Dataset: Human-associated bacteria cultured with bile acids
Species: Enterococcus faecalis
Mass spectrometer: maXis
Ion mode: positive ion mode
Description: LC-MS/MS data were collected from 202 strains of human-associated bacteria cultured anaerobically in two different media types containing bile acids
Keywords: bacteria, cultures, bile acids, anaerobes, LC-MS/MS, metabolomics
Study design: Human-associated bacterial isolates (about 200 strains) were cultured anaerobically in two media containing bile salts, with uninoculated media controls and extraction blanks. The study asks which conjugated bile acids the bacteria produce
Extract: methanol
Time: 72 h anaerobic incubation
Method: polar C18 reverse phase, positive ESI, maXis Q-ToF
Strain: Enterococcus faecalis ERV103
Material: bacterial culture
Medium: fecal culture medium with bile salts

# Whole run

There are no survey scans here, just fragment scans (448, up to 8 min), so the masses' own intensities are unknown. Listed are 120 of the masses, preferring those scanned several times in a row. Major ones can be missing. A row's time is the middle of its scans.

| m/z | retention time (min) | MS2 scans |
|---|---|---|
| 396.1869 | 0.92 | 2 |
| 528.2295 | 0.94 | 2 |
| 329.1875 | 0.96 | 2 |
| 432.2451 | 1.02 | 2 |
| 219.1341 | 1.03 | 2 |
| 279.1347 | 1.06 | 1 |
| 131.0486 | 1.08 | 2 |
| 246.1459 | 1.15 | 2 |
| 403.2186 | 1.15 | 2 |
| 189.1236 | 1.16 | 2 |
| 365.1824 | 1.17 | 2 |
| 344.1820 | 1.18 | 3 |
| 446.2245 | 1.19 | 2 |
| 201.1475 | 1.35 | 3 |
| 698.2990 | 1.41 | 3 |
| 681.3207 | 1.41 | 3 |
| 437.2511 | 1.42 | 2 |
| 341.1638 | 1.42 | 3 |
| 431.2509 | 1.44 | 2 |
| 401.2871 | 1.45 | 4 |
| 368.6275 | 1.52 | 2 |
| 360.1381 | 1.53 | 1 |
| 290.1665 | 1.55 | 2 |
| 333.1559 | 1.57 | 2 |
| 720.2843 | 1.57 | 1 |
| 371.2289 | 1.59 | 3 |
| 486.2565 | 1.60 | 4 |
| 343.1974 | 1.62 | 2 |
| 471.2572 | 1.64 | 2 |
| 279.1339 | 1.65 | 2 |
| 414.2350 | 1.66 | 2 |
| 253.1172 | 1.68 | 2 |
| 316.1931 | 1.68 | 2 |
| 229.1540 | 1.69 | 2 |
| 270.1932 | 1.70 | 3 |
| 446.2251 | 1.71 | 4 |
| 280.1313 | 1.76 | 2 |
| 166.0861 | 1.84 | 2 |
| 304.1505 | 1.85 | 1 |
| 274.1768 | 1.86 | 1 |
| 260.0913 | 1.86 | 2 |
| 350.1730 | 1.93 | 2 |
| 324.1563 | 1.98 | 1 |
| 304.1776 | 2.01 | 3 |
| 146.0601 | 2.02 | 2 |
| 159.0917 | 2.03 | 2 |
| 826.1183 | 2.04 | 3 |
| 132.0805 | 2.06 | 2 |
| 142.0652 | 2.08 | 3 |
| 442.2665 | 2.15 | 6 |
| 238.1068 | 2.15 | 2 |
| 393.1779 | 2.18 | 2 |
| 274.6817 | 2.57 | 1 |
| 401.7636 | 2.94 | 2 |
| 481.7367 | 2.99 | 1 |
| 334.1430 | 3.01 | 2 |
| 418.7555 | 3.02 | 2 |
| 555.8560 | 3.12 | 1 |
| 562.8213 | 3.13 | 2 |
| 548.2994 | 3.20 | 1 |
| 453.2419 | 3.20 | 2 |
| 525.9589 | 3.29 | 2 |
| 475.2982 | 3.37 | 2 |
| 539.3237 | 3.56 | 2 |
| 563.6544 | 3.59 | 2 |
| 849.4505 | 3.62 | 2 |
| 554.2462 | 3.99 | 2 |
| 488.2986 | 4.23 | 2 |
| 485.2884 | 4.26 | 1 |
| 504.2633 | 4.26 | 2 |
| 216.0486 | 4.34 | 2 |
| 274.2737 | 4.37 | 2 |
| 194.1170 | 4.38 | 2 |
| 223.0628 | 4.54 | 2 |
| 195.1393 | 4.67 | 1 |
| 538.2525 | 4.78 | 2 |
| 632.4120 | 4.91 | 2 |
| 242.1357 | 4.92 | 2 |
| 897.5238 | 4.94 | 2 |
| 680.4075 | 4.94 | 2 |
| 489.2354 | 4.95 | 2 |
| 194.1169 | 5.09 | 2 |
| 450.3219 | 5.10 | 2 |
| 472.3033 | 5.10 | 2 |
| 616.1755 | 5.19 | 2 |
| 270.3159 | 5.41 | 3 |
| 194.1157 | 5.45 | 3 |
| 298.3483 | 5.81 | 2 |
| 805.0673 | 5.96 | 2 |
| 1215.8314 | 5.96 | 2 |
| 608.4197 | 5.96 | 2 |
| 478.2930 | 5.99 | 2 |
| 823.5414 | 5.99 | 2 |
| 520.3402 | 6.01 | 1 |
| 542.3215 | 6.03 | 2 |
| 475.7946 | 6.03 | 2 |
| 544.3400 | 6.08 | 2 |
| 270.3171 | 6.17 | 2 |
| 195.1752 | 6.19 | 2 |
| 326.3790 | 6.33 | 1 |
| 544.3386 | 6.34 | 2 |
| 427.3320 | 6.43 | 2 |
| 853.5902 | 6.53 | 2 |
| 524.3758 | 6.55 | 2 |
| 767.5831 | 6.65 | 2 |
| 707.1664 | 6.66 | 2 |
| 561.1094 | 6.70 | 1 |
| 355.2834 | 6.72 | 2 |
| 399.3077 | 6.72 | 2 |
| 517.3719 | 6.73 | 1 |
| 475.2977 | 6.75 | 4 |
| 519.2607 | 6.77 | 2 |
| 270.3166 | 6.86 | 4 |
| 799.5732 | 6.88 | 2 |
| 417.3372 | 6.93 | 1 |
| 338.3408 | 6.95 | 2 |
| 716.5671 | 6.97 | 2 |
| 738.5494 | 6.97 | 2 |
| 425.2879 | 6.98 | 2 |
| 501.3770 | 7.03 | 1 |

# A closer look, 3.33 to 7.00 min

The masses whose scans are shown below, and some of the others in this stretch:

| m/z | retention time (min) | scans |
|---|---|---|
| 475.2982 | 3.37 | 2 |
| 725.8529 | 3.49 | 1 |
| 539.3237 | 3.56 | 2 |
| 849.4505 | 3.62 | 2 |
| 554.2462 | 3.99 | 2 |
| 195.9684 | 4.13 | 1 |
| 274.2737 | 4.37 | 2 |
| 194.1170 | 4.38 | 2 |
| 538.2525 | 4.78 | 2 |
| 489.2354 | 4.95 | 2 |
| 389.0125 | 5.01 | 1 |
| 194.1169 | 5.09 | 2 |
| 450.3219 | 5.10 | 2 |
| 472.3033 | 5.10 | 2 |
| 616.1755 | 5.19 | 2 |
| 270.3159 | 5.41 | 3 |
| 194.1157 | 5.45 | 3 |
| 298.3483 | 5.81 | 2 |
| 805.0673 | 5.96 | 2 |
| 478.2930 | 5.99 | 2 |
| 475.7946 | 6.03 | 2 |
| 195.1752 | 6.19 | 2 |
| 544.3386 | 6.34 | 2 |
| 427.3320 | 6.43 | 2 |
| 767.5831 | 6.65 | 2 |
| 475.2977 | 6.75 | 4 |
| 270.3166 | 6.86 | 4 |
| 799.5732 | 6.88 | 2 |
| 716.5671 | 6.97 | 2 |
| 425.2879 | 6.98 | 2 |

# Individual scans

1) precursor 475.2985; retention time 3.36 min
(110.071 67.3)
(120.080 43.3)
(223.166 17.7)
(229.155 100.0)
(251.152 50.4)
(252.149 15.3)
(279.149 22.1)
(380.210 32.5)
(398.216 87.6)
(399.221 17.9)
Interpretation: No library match. No formula scored well. By mass alone: 110.071 C5H8N3+.

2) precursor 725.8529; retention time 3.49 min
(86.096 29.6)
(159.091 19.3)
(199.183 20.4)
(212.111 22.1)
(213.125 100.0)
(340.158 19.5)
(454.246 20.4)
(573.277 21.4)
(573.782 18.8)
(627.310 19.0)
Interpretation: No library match. No formula scored well. By mass alone: 159.091 C10H11N2+, 86.096 C5H12N+.

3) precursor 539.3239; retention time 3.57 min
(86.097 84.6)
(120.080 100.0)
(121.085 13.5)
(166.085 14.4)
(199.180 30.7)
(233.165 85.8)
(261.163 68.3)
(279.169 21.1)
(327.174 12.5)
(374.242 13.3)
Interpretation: Tentative composition C30H43N4O5+. (p = 0.80).
Assigned peaks:
- 86.097 C5H12N+
- 166.085 C9H12NO2+
- 199.180 C11H23N2O+
- 233.165 C14H21N2O+
- 261.163 C20H21+
- 279.169 C15H23N2O3+
- 374.242 C21H32N3O3+

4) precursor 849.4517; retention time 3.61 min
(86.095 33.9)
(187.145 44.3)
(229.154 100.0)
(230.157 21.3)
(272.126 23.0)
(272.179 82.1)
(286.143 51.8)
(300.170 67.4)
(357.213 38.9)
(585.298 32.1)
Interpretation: Tentative composition C43H61N8O10+. (p = 0.55).
Structure candidates for C43H60N8O10 [M+H]+, most likely first:
- CCC(C)C(NC(=O)C(N)Cc1c[nH]c2ccccc12)C(=O)NC(CC(C)C)C(=O)NCC(=O)NC(CC(=O)O)C(=O)NC(C(=O)NC(Cc1ccccc1)C(=O)O)C(C)C (7%)
- CCC(C)C(NC(=O)C(CC(=O)O)NC(=O)C(CCCN)NC(=O)C(Cc1ccccc1)NC(C)=O)C(=O)NC(C(=O)NC(Cc1c[nH]c2ccccc12)C(=O)O)C(C)CC (4%)
- CC(C)CC(NC(=O)OC(C)(C)C)C(=O)NCC(=O)NC(Cc1c[nH]c2ccccc12)C(=O)NC(CC(C)C)C(=O)NC(CC(=O)O)C(=O)NC(Cc1ccccc1)C(N)=O (3%)
- something else (86%)
Assigned peaks:
- 229.154 C11H21N2O3+
- 286.143 C17H20NO3+
- 300.170 C17H22N3O2+

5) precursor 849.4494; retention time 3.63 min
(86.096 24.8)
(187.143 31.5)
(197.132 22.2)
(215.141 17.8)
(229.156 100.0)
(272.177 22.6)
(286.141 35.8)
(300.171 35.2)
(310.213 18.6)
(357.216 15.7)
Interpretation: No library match. No formula scored well. By mass alone: 86.096 C5H12N+.

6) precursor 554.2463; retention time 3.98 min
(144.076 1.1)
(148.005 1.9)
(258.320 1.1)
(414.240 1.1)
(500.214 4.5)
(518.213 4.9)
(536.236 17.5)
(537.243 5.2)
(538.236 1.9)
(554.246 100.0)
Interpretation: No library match. Ranked ion formulas (unconfirmed): C30H34F2N3O5+, score 0.17; C27H35F3N3O6+, score 0.11. Precursor loses H2O to 536.236, 3 H2O to 500.214. By mass alone: 144.076 C5H10N3O2+.

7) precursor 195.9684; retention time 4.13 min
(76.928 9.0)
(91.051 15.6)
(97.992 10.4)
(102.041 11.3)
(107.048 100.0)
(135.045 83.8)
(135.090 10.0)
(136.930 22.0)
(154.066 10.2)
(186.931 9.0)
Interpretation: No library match. No formula scored well. Precursor loses H3PO4 to 97.992.

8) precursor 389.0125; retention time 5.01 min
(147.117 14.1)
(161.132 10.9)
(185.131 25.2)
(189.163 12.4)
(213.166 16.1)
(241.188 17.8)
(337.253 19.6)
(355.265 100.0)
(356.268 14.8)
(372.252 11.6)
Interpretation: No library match. No formula scored well. By mass alone: 161.132 C12H17+, 147.117 C11H15+.

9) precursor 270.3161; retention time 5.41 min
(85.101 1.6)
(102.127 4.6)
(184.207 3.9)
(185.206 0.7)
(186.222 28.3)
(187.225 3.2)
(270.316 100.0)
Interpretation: Composition C18H40N+; not identified further. (p = 1.00). Class: Organonitrogen compounds.
Assigned peaks:
- 85.101 C6H13+
- 102.127 C6H16N+
- 184.207 C12H26N+ (C6H14 lost)
- 186.222 C12H28N+ (C6H12 lost)
- 270.316 C18H40N+ precursor

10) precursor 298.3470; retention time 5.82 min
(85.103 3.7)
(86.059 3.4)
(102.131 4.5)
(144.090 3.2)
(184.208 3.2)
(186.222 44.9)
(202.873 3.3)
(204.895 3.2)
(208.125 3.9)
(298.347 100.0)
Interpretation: Composition C20H44N+; not identified further. (p = 0.96). Class: Organonitrogen compounds.
Assigned peaks:
- 186.222 C12H28N+
- 298.347 C20H44N+ precursor

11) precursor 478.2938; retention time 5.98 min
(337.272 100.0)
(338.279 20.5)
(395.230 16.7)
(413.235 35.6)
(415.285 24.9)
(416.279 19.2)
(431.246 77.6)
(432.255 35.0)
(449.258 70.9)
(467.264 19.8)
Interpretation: lysophosphatidylethanolamine; LPE 18:2; C23H44NO7P; [M+H]+. Double-bond position and branching are not determined.
Assigned peaks:
- 337.272 C21H37O3+
- 413.235 C21H36NO5P+•

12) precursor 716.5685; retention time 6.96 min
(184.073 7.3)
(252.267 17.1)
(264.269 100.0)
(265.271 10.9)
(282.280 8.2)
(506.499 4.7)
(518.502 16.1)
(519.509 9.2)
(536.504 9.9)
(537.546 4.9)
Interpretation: Likely formula C40H77NO9 ([M+H]+, ion C40H78NO9+). (p = 0.90). Class: Sphingolipids.
Assigned peaks:
- 252.267 C17H34N+
- 264.269 C18H34N+
- 282.280 C18H36NO+
- 536.504 C34H66NO3+

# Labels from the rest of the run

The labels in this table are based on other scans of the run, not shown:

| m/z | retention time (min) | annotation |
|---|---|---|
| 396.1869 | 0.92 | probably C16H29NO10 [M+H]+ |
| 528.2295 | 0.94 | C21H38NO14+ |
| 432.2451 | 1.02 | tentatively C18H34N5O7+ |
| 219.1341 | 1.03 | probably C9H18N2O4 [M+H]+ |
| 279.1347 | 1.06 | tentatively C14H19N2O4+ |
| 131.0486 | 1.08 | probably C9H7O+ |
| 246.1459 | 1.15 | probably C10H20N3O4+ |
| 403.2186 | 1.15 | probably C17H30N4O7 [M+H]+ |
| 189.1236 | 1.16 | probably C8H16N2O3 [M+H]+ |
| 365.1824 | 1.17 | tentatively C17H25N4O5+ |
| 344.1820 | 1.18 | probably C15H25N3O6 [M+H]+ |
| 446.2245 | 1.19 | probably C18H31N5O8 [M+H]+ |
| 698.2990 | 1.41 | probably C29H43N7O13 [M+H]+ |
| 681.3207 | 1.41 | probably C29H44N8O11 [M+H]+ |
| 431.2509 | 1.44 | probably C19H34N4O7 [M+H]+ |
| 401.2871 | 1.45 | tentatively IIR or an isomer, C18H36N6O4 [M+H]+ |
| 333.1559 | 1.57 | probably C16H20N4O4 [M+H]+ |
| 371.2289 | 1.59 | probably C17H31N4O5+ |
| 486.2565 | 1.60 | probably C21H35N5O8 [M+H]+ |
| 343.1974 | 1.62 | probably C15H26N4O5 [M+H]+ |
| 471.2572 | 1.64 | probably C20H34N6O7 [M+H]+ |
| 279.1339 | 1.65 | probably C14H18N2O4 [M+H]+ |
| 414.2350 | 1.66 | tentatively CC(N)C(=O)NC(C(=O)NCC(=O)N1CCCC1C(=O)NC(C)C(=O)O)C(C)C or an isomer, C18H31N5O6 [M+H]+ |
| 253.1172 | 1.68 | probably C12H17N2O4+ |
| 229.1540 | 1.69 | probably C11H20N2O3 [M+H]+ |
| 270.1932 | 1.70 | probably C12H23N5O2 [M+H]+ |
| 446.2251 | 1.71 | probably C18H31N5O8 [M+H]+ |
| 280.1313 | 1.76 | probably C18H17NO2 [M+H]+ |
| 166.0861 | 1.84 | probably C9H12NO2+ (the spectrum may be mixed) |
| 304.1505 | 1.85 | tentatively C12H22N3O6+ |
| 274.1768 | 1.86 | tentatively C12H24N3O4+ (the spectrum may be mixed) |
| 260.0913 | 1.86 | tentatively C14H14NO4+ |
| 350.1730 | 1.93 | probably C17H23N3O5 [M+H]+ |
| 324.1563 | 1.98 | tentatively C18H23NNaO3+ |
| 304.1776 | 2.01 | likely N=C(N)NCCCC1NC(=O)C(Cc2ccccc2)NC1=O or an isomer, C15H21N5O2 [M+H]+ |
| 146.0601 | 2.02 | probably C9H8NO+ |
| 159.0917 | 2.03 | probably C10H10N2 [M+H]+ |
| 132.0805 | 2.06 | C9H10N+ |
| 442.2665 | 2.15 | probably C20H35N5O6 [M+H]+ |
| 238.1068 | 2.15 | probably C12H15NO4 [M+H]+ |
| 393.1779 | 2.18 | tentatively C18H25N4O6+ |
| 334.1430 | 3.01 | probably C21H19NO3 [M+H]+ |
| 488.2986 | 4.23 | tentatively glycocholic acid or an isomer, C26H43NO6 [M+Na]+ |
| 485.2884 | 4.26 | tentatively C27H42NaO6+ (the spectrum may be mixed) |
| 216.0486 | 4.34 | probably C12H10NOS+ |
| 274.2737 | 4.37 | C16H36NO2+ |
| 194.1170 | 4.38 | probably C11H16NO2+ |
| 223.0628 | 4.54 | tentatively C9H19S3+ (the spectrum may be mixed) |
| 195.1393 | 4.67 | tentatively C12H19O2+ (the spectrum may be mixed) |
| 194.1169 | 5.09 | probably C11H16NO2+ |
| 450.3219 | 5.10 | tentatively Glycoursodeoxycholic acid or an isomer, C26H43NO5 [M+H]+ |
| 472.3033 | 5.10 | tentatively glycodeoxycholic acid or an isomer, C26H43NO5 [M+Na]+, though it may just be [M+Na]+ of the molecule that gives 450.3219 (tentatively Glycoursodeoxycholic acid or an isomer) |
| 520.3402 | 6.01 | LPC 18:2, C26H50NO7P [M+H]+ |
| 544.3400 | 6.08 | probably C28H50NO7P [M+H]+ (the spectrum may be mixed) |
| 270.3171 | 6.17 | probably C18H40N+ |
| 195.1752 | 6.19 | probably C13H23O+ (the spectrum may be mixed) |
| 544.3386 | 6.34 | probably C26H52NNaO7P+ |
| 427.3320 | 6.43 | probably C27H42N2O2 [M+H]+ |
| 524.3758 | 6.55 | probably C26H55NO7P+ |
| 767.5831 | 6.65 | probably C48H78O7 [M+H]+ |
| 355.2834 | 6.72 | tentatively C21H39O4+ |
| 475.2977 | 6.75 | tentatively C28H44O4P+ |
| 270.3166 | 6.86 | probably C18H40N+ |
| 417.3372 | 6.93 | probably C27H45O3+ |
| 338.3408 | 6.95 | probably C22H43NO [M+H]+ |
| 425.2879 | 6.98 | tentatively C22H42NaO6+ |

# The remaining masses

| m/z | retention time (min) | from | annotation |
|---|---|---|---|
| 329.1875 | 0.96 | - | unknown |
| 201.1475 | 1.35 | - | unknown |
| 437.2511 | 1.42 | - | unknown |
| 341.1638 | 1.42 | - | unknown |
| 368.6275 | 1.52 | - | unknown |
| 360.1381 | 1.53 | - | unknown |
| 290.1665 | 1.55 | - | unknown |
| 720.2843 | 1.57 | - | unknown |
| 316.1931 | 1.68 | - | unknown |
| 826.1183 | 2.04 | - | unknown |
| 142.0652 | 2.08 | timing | probably [M+H-NH3]+ of the molecule that gives 159.0917 (C10H10N2) |
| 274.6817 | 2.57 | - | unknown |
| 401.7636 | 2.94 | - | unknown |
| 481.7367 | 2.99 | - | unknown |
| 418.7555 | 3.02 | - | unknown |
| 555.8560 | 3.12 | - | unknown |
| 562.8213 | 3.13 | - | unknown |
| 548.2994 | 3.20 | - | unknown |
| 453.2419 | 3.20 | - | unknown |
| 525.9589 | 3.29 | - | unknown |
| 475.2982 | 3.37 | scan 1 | unknown |
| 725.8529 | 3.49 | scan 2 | unknown |
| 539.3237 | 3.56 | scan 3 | tentatively C30H43N4O5+ |
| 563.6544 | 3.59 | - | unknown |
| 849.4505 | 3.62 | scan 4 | tentatively C43H61N8O10+ |
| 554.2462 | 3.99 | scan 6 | unknown |
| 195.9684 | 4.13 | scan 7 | unknown |
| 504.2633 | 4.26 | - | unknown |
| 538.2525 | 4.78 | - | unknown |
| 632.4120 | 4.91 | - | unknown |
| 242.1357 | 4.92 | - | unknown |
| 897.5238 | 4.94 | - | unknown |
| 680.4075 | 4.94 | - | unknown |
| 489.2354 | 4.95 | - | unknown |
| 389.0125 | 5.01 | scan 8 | unknown |
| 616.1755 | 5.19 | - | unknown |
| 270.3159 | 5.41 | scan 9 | C18H40N+ |
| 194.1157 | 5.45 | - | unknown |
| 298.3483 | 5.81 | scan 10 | C20H44N+ |
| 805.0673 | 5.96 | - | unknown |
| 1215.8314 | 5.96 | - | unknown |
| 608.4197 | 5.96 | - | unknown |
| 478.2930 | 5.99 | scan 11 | LPE 18:2, C23H44NO7P [M+H]+ |
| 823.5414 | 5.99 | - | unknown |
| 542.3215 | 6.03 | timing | probably [M+Na]+ of the molecule that gives 520.3402 (LPC 18:2) |
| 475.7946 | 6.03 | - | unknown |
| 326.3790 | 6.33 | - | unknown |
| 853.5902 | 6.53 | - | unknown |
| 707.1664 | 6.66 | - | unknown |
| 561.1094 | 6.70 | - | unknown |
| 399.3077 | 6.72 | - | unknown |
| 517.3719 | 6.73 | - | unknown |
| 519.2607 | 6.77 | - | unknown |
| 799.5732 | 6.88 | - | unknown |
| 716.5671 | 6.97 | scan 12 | probably C40H77NO9 [M+H]+ |
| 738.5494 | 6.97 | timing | probably [M+Na]+ of the molecule that gives 716.5671 (C40H77NO9) |
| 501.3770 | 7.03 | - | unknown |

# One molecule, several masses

- At 2.03 min, 2 masses probably come from one molecule, C10H10N2: 159.0917 [M+H]+ and 142.0652 [M+H-NH3]+.
- At 6.01 min, 2 masses probably come from one molecule, LPC 18:2 (C26H50NO7P): 520.3402 [M+H]+ and 542.3215 [M+Na]+.
- At 6.97 min, 2 masses probably come from one molecule, C40H77NO9: 716.5671 [M+H]+ and 738.5494 [M+Na]+.